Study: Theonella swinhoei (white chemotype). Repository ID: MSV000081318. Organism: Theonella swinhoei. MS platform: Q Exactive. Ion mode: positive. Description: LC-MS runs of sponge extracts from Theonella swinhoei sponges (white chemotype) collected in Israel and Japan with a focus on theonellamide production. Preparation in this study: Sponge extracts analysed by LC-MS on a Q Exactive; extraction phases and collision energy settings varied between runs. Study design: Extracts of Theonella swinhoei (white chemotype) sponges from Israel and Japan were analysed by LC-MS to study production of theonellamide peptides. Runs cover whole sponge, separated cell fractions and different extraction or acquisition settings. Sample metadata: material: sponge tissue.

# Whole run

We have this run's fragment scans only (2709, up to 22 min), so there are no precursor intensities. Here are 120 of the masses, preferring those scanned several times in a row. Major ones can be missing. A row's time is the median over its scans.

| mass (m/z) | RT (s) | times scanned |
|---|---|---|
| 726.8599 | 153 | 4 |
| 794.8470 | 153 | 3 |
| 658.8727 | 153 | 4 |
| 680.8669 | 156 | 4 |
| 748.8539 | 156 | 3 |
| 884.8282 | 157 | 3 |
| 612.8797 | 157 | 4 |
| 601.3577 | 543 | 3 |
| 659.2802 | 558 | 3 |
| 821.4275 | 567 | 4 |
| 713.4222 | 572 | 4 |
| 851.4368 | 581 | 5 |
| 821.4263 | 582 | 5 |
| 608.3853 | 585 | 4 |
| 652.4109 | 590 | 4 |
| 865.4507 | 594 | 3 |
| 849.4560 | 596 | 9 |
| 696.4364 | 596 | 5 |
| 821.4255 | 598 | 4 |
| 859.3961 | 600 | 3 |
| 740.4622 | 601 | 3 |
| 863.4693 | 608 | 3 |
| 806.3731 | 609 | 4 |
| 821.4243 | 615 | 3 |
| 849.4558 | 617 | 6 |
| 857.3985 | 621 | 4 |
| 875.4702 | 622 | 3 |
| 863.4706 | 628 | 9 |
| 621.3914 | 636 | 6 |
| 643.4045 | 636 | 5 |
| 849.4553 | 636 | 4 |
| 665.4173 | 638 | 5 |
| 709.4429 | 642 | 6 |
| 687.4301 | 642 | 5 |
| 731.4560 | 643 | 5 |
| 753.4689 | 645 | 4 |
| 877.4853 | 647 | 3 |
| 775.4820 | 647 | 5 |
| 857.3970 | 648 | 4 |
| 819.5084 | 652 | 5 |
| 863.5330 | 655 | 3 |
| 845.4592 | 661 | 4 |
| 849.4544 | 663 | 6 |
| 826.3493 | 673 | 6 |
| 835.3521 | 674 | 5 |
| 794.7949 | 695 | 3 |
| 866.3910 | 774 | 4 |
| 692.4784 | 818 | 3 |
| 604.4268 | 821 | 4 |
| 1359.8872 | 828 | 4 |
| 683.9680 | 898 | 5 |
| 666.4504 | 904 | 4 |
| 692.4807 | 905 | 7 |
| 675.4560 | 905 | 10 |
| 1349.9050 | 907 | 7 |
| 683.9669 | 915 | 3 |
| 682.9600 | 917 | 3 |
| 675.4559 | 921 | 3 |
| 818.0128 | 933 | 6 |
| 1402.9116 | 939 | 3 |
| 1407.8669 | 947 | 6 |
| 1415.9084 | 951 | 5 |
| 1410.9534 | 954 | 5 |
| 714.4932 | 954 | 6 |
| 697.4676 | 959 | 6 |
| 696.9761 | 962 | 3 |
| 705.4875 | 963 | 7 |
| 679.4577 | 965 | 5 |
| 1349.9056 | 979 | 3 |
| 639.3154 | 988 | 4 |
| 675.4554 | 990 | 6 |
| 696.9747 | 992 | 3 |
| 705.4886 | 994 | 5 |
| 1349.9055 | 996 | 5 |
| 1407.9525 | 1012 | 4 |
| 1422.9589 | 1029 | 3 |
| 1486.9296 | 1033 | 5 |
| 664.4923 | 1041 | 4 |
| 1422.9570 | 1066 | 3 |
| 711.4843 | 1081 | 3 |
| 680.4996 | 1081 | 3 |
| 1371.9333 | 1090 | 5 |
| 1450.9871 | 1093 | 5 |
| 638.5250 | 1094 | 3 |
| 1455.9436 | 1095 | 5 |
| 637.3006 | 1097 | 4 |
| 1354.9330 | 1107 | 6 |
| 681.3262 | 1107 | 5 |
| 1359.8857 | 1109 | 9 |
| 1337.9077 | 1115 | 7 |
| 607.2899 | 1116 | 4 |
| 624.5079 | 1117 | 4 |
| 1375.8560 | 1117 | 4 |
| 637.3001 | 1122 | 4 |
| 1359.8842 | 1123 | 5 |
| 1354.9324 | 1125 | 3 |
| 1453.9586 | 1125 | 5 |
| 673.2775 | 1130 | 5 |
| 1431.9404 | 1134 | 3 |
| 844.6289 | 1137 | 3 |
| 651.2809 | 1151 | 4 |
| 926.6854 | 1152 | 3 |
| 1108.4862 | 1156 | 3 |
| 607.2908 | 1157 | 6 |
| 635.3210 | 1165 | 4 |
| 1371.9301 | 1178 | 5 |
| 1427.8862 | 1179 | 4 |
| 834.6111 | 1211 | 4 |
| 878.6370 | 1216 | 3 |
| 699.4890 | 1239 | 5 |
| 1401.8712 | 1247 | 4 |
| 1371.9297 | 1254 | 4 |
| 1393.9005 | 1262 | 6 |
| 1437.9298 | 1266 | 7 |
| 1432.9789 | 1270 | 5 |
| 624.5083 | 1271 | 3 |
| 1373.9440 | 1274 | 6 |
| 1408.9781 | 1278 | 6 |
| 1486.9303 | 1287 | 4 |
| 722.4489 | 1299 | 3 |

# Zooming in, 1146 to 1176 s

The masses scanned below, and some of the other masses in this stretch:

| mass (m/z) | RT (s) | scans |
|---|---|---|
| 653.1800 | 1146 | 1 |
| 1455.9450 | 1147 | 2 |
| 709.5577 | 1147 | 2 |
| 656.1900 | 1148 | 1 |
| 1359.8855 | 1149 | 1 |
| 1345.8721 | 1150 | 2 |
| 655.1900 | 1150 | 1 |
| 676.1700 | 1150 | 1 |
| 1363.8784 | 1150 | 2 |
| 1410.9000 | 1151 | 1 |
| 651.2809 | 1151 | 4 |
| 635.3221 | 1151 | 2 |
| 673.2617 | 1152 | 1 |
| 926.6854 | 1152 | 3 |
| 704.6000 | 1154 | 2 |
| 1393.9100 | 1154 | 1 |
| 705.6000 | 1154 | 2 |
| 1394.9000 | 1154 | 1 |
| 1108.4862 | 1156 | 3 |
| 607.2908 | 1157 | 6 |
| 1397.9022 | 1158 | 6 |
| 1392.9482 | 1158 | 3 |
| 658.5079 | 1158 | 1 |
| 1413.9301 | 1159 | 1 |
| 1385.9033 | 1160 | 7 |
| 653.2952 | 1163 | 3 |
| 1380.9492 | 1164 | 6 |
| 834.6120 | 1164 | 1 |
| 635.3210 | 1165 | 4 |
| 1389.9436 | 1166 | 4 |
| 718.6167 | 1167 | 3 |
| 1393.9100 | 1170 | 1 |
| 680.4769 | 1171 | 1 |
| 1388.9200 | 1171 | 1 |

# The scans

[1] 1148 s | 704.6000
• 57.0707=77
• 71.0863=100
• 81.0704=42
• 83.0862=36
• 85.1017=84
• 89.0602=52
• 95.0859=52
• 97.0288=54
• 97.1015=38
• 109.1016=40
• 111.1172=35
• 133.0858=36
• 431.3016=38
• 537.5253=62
[M+NH4]+ of C40H78O8; a weak lead is CCCCCCC(C)CCCCCCCCCOCC(COC1C(O)C(O)C(O)C1O)OC(=O)CCCCCCCCCCC(C)CC or something close to it. (p = 0.51).
Fragment ions: 537.5253 = C35H69O3+ (loss of C5H13NO5) | 111.1172 = C8H15+ | 109.1016 = C8H13+ | 97.1015 = C7H13+ | 97.0288 = C5H5O2+ | 95.0859 = C7H11+ | 85.1017 = C6H13+ | 83.0862 = C6H11+ | 81.0704 = C6H9+ | 71.0863 = C5H11+ | 57.0707 = C4H9+

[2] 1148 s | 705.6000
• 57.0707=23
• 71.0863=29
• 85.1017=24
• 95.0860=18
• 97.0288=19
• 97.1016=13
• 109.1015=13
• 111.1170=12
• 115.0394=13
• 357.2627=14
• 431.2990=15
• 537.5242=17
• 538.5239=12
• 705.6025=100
By mass alone: 115.0394 C5H7O3+, 111.1170 C8H15+, 109.1015 C8H13+, 97.1016 C7H13+, 97.0288 C5H5O2+, 95.0860 C7H11+, 85.1017 C6H13+, 71.0863 C5H11+, 57.0707 C4H9+.

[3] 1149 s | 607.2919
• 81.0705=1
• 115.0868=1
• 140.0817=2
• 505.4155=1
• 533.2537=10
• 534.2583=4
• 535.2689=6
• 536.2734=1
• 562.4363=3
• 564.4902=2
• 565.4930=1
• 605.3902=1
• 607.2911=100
Ion formula probably C36H39N4O5+. This ion alone may not settle the call.

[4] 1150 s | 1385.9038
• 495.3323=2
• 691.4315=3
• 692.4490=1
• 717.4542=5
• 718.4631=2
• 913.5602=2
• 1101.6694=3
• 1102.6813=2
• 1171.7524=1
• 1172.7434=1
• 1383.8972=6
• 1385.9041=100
Ion formula probably C76H130NaO20+. This scan alone may not settle the call.

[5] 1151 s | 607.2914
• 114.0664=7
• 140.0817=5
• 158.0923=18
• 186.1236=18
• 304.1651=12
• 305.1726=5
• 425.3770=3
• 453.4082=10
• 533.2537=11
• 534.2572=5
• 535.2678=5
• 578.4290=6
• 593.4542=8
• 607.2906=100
By mass alone: 140.0817 C6H10N3O+, 114.0664 C4H8N3O+.

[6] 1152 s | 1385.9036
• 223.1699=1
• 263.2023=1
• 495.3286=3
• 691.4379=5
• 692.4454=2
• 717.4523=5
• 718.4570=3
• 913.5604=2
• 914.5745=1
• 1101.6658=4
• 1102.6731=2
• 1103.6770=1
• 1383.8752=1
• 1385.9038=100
Ion C76H130NaO20+, likely [M+Na]+ of C76H130O20; structure open.

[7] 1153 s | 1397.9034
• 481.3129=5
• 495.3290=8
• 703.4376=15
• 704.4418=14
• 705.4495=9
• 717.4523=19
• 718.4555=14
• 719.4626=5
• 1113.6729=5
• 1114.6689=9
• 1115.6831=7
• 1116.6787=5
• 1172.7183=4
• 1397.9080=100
Ion formula probably C77H130NaO20+.

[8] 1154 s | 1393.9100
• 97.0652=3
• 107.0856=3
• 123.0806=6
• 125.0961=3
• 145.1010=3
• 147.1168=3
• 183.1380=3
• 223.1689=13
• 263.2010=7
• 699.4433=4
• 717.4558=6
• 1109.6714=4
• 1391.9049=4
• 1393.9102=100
Ion formula probably C78H130NaO19+. This ion alone may not settle the call. (p = 0.80).
Fragment ions: 263.2010 = C17H27O2+ | 183.1380 = C11H19O2+ | 147.1168 = C11H15+ | 145.1010 = C11H13+ | 125.0961 = C8H13O+ | 123.0806 = C8H11O+ | 107.0856 = C8H11+ | 97.0652 = C6H9O+

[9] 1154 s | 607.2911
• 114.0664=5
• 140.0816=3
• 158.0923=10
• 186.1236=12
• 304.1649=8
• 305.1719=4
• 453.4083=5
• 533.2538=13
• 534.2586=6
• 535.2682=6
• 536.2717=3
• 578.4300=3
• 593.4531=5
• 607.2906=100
Ion formula probably C36H39N4O5+. This ion alone may not settle the call.

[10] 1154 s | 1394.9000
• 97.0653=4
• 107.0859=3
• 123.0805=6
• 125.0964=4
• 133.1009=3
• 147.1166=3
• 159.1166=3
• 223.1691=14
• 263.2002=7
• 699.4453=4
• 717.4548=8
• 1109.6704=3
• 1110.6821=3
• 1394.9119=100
By mass alone: 125.0964 C8H13O+, 107.0859 C8H11+, 97.0653 C6H9O+.

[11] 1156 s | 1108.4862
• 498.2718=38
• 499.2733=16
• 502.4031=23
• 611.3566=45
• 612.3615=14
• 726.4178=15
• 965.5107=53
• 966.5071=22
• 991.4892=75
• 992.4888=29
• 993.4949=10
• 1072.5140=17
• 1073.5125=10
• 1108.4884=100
[M+Na]+ of C55H72ClN9O12; a weak lead is CC=CC1CC2C(=O)OC(C)C(NC(=O)C(CC(C)C)NC(=O)c3ccc(Cl)n3O)C(=O)NC(C(C)c3ccccc3)C(=O)NC(CC3CC3[N+](=O)[O-])C(=O)NC(C(C)c3ccccc3)C(=O)NC(C(C)CC)C(=O)N2C1 or something close to it. (p = 0.51).
Fragment ions: 1108.4884 = precursor | 1072.5140 = C55H71N9NaO12+ (loss of HCl)

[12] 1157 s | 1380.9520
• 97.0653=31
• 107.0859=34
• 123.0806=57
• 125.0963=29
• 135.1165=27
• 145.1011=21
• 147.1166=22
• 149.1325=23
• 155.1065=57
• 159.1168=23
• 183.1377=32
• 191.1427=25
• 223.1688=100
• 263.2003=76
Ion formula probably C76H134NO20+. (p = 0.78).
Fragment ions: 159.1168 = C12H15+ | 155.1065 = C9H15O2+ | 149.1325 = C11H17+ | 147.1166 = C11H15+ | 145.1011 = C11H13+ | 135.1165 = C10H15+ | 125.0963 = C8H13O+ | 123.0806 = C8H11O+ | 107.0859 = C8H11+ | 97.0653 = C6H9O+

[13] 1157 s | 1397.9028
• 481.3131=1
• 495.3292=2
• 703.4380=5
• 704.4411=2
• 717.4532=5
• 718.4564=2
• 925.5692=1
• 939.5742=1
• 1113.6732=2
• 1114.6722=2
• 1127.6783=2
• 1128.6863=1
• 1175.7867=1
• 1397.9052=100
Ion formula probably C77H130NaO20+.

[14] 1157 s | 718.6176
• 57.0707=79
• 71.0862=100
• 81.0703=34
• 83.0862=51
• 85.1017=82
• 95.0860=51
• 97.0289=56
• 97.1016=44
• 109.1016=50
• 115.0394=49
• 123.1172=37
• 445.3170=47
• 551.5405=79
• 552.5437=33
Ion C41H84NO8+, likely [M+NH4]+ of C41H80O8; structure open. (p = 0.97).
Fragment ions: 551.5405 = C36H71O3+ (loss of C5H13NO5) | 123.1172 = C9H15+ | 115.0394 = C5H7O3+ | 109.1016 = C8H13+ | 97.1016 = C7H13+ | 97.0289 = C5H5O2+ | 95.0860 = C7H11+ | 85.1017 = C6H13+ | 83.0862 = C6H11+ | 81.0703 = C6H9+ | 71.0862 = C5H11+ | 57.0707 = C4H9+

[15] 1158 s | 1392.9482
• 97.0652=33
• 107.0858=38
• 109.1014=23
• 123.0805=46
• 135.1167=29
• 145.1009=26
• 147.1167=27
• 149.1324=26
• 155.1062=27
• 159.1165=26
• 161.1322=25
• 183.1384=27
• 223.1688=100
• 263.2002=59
Ion formula probably C77H134NO20+. (p = 0.78).
Fragment ions: 183.1384 = C11H19O2+ | 161.1322 = C12H17+ | 159.1165 = C12H15+ | 149.1324 = C11H17+ | 147.1167 = C11H15+ | 145.1009 = C11H13+ | 135.1167 = C10H15+ | 123.0805 = C8H11O+ | 109.1014 = C8H13+ | 107.0858 = C8H11+ | 97.0652 = C6H9O+

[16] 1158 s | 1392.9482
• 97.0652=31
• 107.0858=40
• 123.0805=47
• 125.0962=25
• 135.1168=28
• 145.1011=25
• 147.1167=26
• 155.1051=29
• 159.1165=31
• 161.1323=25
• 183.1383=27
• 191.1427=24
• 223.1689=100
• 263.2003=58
Ion formula probably C77H134NO20+. (p = 0.78).
Fragment ions: 183.1383 = C11H19O2+ | 161.1323 = C12H17+ | 159.1165 = C12H15+ | 147.1167 = C11H15+ | 145.1011 = C11H13+ | 135.1168 = C10H15+ | 125.0962 = C8H13O+ | 123.0805 = C8H11O+ | 107.0858 = C8H11+ | 97.0652 = C6H9O+

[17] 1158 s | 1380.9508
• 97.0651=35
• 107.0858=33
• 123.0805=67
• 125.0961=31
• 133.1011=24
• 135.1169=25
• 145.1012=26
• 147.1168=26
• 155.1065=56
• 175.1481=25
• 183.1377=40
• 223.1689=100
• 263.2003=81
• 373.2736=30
Ion formula probably C76H134NO20+. (p = 0.78).
Fragment ions: 373.2736 = C24H37O3+ | 183.1377 = C11H19O2+ | 175.1481 = C13H19+ | 155.1065 = C9H15O2+ | 147.1168 = C11H15+ | 145.1012 = C11H13+ | 135.1169 = C10H15+ | 133.1011 = C10H13+ | 125.0961 = C8H13O+ | 123.0805 = C8H11O+ | 107.0858 = C8H11+ | 97.0651 = C6H9O+

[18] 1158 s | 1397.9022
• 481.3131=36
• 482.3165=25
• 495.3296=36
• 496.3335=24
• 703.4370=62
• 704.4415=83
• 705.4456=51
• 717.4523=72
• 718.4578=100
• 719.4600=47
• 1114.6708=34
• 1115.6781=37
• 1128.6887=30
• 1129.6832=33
Ion formula probably C77H130NaO20+. Some main peaks are unassigned, so the spectrum may be mixed.

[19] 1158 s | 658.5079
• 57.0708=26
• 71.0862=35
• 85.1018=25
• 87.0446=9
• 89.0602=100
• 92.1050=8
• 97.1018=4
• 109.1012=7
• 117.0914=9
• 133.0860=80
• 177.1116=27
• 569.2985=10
[M+NH4]+ of C33H68O11; a weak lead is C13-Alcohol-10-ethoxylate, CCCCCCCCCCCCCOCCOCCOCCOCCOCCOCCOCCOCCOCCOCCO or something close to it. (p = 0.52).
Ranked candidates for C33H68O11 [M+NH4]+: C13-Alcohol-10-ethoxylate, CCCCCCCCCCCCCOCCOCCOCCOCCOCCOCCOCCOCCOCCOCCO: 38% | CC(C)CCCCCCCCCCOCCOCCOCCOCCOCCOCCOCCOCCOCCOCCO: 4% | something else: 58%
Fragment ions: 133.0860 = C6H13O3+ | 117.0914 = C6H13O2+ | 109.1012 = C8H13+ | 97.1018 = C7H13+ | 89.0602 = C4H9O2+ | 87.0446 = C4H7O2+ | 85.1018 = C6H13+ | 71.0862 = C5H11+ | 57.0708 = C4H9+

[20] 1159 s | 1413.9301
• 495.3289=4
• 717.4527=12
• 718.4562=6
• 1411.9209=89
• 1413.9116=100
[M+Na]+ of C78H132O20; a weak lead is COC1CC(C)OC(CCC(C)C(O)C(C)C2OC(=O)C=CC(C)=CCC(O)CC3C=CCC(CC(OC)C(C)C(O)CC(O)C(C)C(C(C)C(O)C(C)CCC4CC(OC)CC(C)O4)OC(=O)C=CC(C)=CCC(O)CC4C=CC(CO4)CC(OC)C(C)C(O)CC(O)C2C)O3)C1 or something close to it. What was isolated is the M+2 isotope of that ion. (p = 0.50)

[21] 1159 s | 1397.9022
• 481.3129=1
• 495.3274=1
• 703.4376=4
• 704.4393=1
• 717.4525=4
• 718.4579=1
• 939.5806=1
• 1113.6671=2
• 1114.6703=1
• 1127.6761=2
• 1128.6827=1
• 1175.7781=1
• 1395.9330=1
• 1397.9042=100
Ion C77H130NaO20+, likely [M+Na]+ of C77H130O20; structure open.

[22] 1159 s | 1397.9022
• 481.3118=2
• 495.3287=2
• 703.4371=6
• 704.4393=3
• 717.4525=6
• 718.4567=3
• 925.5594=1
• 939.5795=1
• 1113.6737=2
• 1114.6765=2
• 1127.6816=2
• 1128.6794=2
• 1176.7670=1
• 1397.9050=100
Ion formula probably C77H130NaO20+.

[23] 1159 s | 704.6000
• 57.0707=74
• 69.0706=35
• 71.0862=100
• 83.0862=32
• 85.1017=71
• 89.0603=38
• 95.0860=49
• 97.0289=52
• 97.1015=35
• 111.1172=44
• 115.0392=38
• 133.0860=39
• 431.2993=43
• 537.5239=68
[M+NH4]+ of C40H78O8; a weak lead is CCCCCCC(C)CCCCCCCCCOCC(COC1C(O)C(O)C(O)C1O)OC(=O)CCCCCCCCCCC(C)CC or something close to it. (p = 0.51).
Fragment ions: 537.5239 = C35H69O3+ (loss of C5H13NO5) | 115.0392 = C5H7O3+ | 111.1172 = C8H15+ | 97.1015 = C7H13+ | 97.0289 = C5H5O2+ | 95.0860 = C7H11+ | 85.1017 = C6H13+ | 83.0862 = C6H11+ | 71.0862 = C5H11+ | 69.0706 = C5H9+ | 57.0707 = C4H9+

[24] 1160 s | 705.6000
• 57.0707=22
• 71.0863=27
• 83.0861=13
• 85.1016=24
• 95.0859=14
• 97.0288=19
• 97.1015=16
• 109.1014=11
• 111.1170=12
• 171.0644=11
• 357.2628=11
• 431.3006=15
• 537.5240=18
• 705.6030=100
By mass alone: 111.1170 C8H15+, 109.1014 C8H13+, 97.1015 C7H13+, 97.0288 C5H5O2+, 95.0859 C7H11+, 85.1016 C6H13+, 83.0861 C6H11+, 71.0863 C5H11+, 57.0707 C4H9+.

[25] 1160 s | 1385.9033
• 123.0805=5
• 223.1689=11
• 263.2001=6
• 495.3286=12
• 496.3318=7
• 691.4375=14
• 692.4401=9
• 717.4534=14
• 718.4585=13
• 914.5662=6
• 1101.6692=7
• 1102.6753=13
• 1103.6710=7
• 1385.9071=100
Ion C76H130NaO20+, likely [M+Na]+ of C76H130O20; structure open. This ion alone may not settle the call. (p = 0.72).
Fragment ions: 1385.9071 = precursor | 1103.6710 = C55H100NaO20+ | 1101.6692 = C59H98NaO17+ | 914.5662 = C48H82O16+• | 496.3318 = C33H45NaO2+• | 495.3286 = C35H43O2+ | 263.2001 = C15H28NaO2+ | 123.0805 = C8H11O+

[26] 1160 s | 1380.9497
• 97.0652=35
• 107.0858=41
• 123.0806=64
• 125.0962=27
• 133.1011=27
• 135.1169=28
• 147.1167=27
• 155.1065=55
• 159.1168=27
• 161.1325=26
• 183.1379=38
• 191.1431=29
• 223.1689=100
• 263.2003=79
Ion formula probably C76H134NO20+. (p = 0.78).
Fragment ions: 191.1431 = C13H19O+ | 183.1379 = C11H19O2+ | 161.1325 = C12H17+ | 159.1168 = C12H15+ | 155.1065 = C9H15O2+ | 147.1167 = C11H15+ | 135.1169 = C10H15+ | 133.1011 = C10H13+ | 125.0962 = C8H13O+ | 123.0806 = C8H11O+ | 107.0858 = C8H11+ | 97.0652 = C6H9O+

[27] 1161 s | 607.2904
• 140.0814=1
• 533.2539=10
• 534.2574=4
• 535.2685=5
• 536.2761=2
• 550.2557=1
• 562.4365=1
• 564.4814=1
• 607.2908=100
Ion formula probably C36H39N4O5+. This ion alone may not settle the call.

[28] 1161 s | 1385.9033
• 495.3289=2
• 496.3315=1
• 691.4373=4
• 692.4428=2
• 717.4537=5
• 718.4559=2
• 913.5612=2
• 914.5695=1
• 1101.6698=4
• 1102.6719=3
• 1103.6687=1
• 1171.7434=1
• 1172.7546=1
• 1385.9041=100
Ion C76H130NaO20+, likely [M+Na]+ of C76H130O20; structure open.

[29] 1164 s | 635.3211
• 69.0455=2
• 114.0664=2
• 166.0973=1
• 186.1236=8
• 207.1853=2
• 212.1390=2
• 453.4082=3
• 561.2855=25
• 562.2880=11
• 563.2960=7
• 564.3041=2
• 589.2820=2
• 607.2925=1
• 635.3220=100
By mass alone: 114.0664 C4H8N3O+, 69.0455 C3H5N2+.

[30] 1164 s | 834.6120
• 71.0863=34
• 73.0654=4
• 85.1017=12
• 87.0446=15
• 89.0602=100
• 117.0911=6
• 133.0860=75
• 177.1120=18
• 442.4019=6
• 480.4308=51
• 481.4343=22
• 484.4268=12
[M+NH4]+ of C41H84O15; a weak lead is CCCCCCCCCCCCCOCCOCCOCCOCCOCCOCCOCCOCCOCCOCCOCCOCCOCCOCCO or something close to it. (p = 0.52). Class: Organooxygen compounds.
Ranked candidates for C41H84O15 [M+NH4]+: CCCCCCCCCCCCCOCCOCCOCCOCCOCCOCCOCCOCCOCCOCCOCCOCCOCCOCCO: 41% | CC(C)CCCCCCCCCCOCCOCCOCCOCCOCCOCCOCCOCCOCCOCCOCCOCCOCCOCCO: 13% | something else: 46%
Fragment ions: 177.1120 = C8H17O4+ | 133.0860 = C6H13O3+ | 117.0911 = C6H13O2+ | 89.0602 = C4H9O2+ | 87.0446 = C4H7O2+ | 85.1017 = C6H13+ | 73.0654 = C4H9O+ | 71.0863 = C5H11+

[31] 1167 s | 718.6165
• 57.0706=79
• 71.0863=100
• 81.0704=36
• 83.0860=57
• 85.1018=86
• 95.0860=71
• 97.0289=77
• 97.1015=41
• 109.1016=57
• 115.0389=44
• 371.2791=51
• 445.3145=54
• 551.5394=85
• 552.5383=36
Composition C41H84NO8+; not identified further. (p = 0.97).
Fragment ions: 552.5383 = C35H70NO3+ (loss of C6H14O5) | 371.2791 = C21H39O5+ | 115.0389 = C5H7O3+ | 109.1016 = C8H13+ | 97.1015 = C7H13+ | 97.0289 = C5H5O2+ | 95.0860 = C7H11+ | 85.1018 = C6H13+ | 83.0860 = C6H11+ | 81.0704 = C6H9+ | 71.0863 = C5H11+ | 57.0706 = C4H9+

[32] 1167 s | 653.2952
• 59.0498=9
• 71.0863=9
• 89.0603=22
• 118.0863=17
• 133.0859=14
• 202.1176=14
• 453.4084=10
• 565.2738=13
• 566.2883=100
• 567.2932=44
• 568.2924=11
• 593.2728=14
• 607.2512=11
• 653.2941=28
By mass alone: 118.0863 C5H12NO2+, 89.0603 C4H9O2+, 71.0863 C5H11+, 59.0498 C3H7O+. Often a marker: 89.0603 (polyethylene glycol unit); isomers are possible.

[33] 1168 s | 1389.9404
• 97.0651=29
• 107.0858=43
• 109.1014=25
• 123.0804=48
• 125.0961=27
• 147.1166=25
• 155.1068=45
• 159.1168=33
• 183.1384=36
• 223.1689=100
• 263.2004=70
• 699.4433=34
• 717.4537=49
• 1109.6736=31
Ion formula probably C78H133O20+. (p = 0.81).
Fragment ions: 183.1384 = C11H19O2+ | 159.1168 = C12H15+ | 155.1068 = C9H15O2+ | 147.1166 = C11H15+ | 125.0961 = C8H13O+ | 123.0804 = C8H11O+ | 109.1014 = C8H13+ | 107.0858 = C8H11+ | 97.0651 = C6H9O+

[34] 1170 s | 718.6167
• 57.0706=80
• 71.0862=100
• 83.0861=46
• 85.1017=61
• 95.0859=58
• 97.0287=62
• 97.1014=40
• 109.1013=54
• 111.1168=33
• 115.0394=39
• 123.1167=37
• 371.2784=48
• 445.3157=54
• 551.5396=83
Ion C41H84NO8+, likely [M+NH4]+ of C41H80O8; structure open. (p = 0.97).
Fragment ions: 551.5396 = C36H71O3+ (loss of C5H13NO5) | 123.1167 = C9H15+ | 115.0394 = C5H7O3+ | 111.1168 = C8H15+ | 109.1013 = C8H13+ | 97.1014 = C7H13+ | 97.0287 = C5H5O2+ | 95.0859 = C7H11+ | 85.1017 = C6H13+ | 83.0861 = C6H11+ | 71.0862 = C5H11+ | 57.0706 = C4H9+

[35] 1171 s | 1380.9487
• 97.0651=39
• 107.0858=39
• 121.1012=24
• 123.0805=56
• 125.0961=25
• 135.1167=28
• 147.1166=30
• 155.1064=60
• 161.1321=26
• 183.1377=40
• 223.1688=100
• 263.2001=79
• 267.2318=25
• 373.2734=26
Ion formula probably C76H134NO20+. (p = 0.78).
Fragment ions: 267.2318 = C17H31O2+ | 155.1064 = C9H15O2+ | 147.1166 = C11H15+ | 135.1167 = C10H15+ | 125.0961 = C8H13O+ | 123.0805 = C8H11O+ | 121.1012 = C9H13+ | 107.0858 = C8H11+ | 97.0651 = C6H9O+

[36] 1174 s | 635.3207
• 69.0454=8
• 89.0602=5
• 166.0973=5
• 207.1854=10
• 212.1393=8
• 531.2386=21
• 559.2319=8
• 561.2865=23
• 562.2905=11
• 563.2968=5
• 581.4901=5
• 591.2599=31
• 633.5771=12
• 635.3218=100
By mass alone: 89.0602 C4H9O2+, 69.0454 C3H5N2+. Often a marker: 89.0602 (polyethylene glycol unit); isomers are possible.

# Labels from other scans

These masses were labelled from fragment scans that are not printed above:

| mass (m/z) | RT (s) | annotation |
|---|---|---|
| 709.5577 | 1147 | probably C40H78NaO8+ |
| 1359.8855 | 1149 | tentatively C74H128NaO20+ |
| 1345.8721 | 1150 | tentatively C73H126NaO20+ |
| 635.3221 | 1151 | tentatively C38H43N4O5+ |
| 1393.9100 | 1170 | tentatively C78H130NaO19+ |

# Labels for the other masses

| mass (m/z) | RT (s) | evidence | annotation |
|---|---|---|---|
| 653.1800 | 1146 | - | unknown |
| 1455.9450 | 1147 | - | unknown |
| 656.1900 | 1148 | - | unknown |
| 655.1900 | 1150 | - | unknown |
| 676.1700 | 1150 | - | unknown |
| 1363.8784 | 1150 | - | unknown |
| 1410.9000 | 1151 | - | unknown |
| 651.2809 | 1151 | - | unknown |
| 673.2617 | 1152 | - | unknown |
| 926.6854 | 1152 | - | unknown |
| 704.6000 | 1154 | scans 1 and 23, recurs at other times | tentatively CCCCCCC(C)CCCCCCCCCOCC(COC1C(O)C(O)C(O)C1O)OC(=O)CCCCCCCCCCC(C)CC or an isomer, C40H78O8 [M+NH4]+ (perhaps background, or a peak's tail) |
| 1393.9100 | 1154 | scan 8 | tentatively C78H130NaO19+ |
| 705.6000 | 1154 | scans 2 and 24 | unknown |
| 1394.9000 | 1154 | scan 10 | unknown |
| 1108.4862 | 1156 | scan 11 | tentatively CC=CC1CC2C(=O)OC(C)C(NC(=O)C(CC(C)C)NC(=O)c3ccc(Cl)n3O)C(=O)NC(C(C)c3ccccc3)C(=O)NC(CC3CC3[N+](=O)[O-])C(=O)NC(C(C)c3ccccc3)C(=O)NC(C(C)CC)C(=O)N2C1 or an isomer, C55H72ClN9O12 [M+Na]+ |
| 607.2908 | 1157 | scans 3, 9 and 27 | tentatively C36H39N4O5+ |
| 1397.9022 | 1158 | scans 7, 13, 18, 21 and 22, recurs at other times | probably C77H130O20 [M+Na]+ (perhaps background, or a peak's tail) |
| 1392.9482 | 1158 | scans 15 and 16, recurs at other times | tentatively C77H134NO20+ (perhaps background, or a peak's tail) |
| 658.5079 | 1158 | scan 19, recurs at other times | tentatively C13-Alcohol-10-ethoxylate or an isomer, C33H68O11 [M+NH4]+, usually a lab contaminant (perhaps background, or a peak's tail) |
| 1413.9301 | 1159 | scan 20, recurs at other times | perhaps an isotope peak of C78H132NaO20+ (perhaps background, or a peak's tail) |
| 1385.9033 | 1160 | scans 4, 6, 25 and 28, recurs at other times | probably C76H130O20 [M+Na]+ (perhaps background, or a peak's tail) |
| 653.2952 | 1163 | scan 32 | unknown |
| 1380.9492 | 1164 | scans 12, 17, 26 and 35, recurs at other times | tentatively C76H134NO20+ (perhaps background, or a peak's tail) |
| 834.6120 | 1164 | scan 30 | tentatively CCCCCCCCCCCCCOCCOCCOCCOCCOCCOCCOCCOCCOCCOCCOCCOCCOCCOCCO or an isomer, C41H84O15 [M+NH4]+, usually a lab contaminant |
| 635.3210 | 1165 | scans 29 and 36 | unknown |
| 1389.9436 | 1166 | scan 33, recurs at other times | tentatively C78H133O20+ (perhaps background, or a peak's tail) |
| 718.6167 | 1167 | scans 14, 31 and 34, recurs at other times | probably C41H80O8 [M+NH4]+ (perhaps background, or a peak's tail) |
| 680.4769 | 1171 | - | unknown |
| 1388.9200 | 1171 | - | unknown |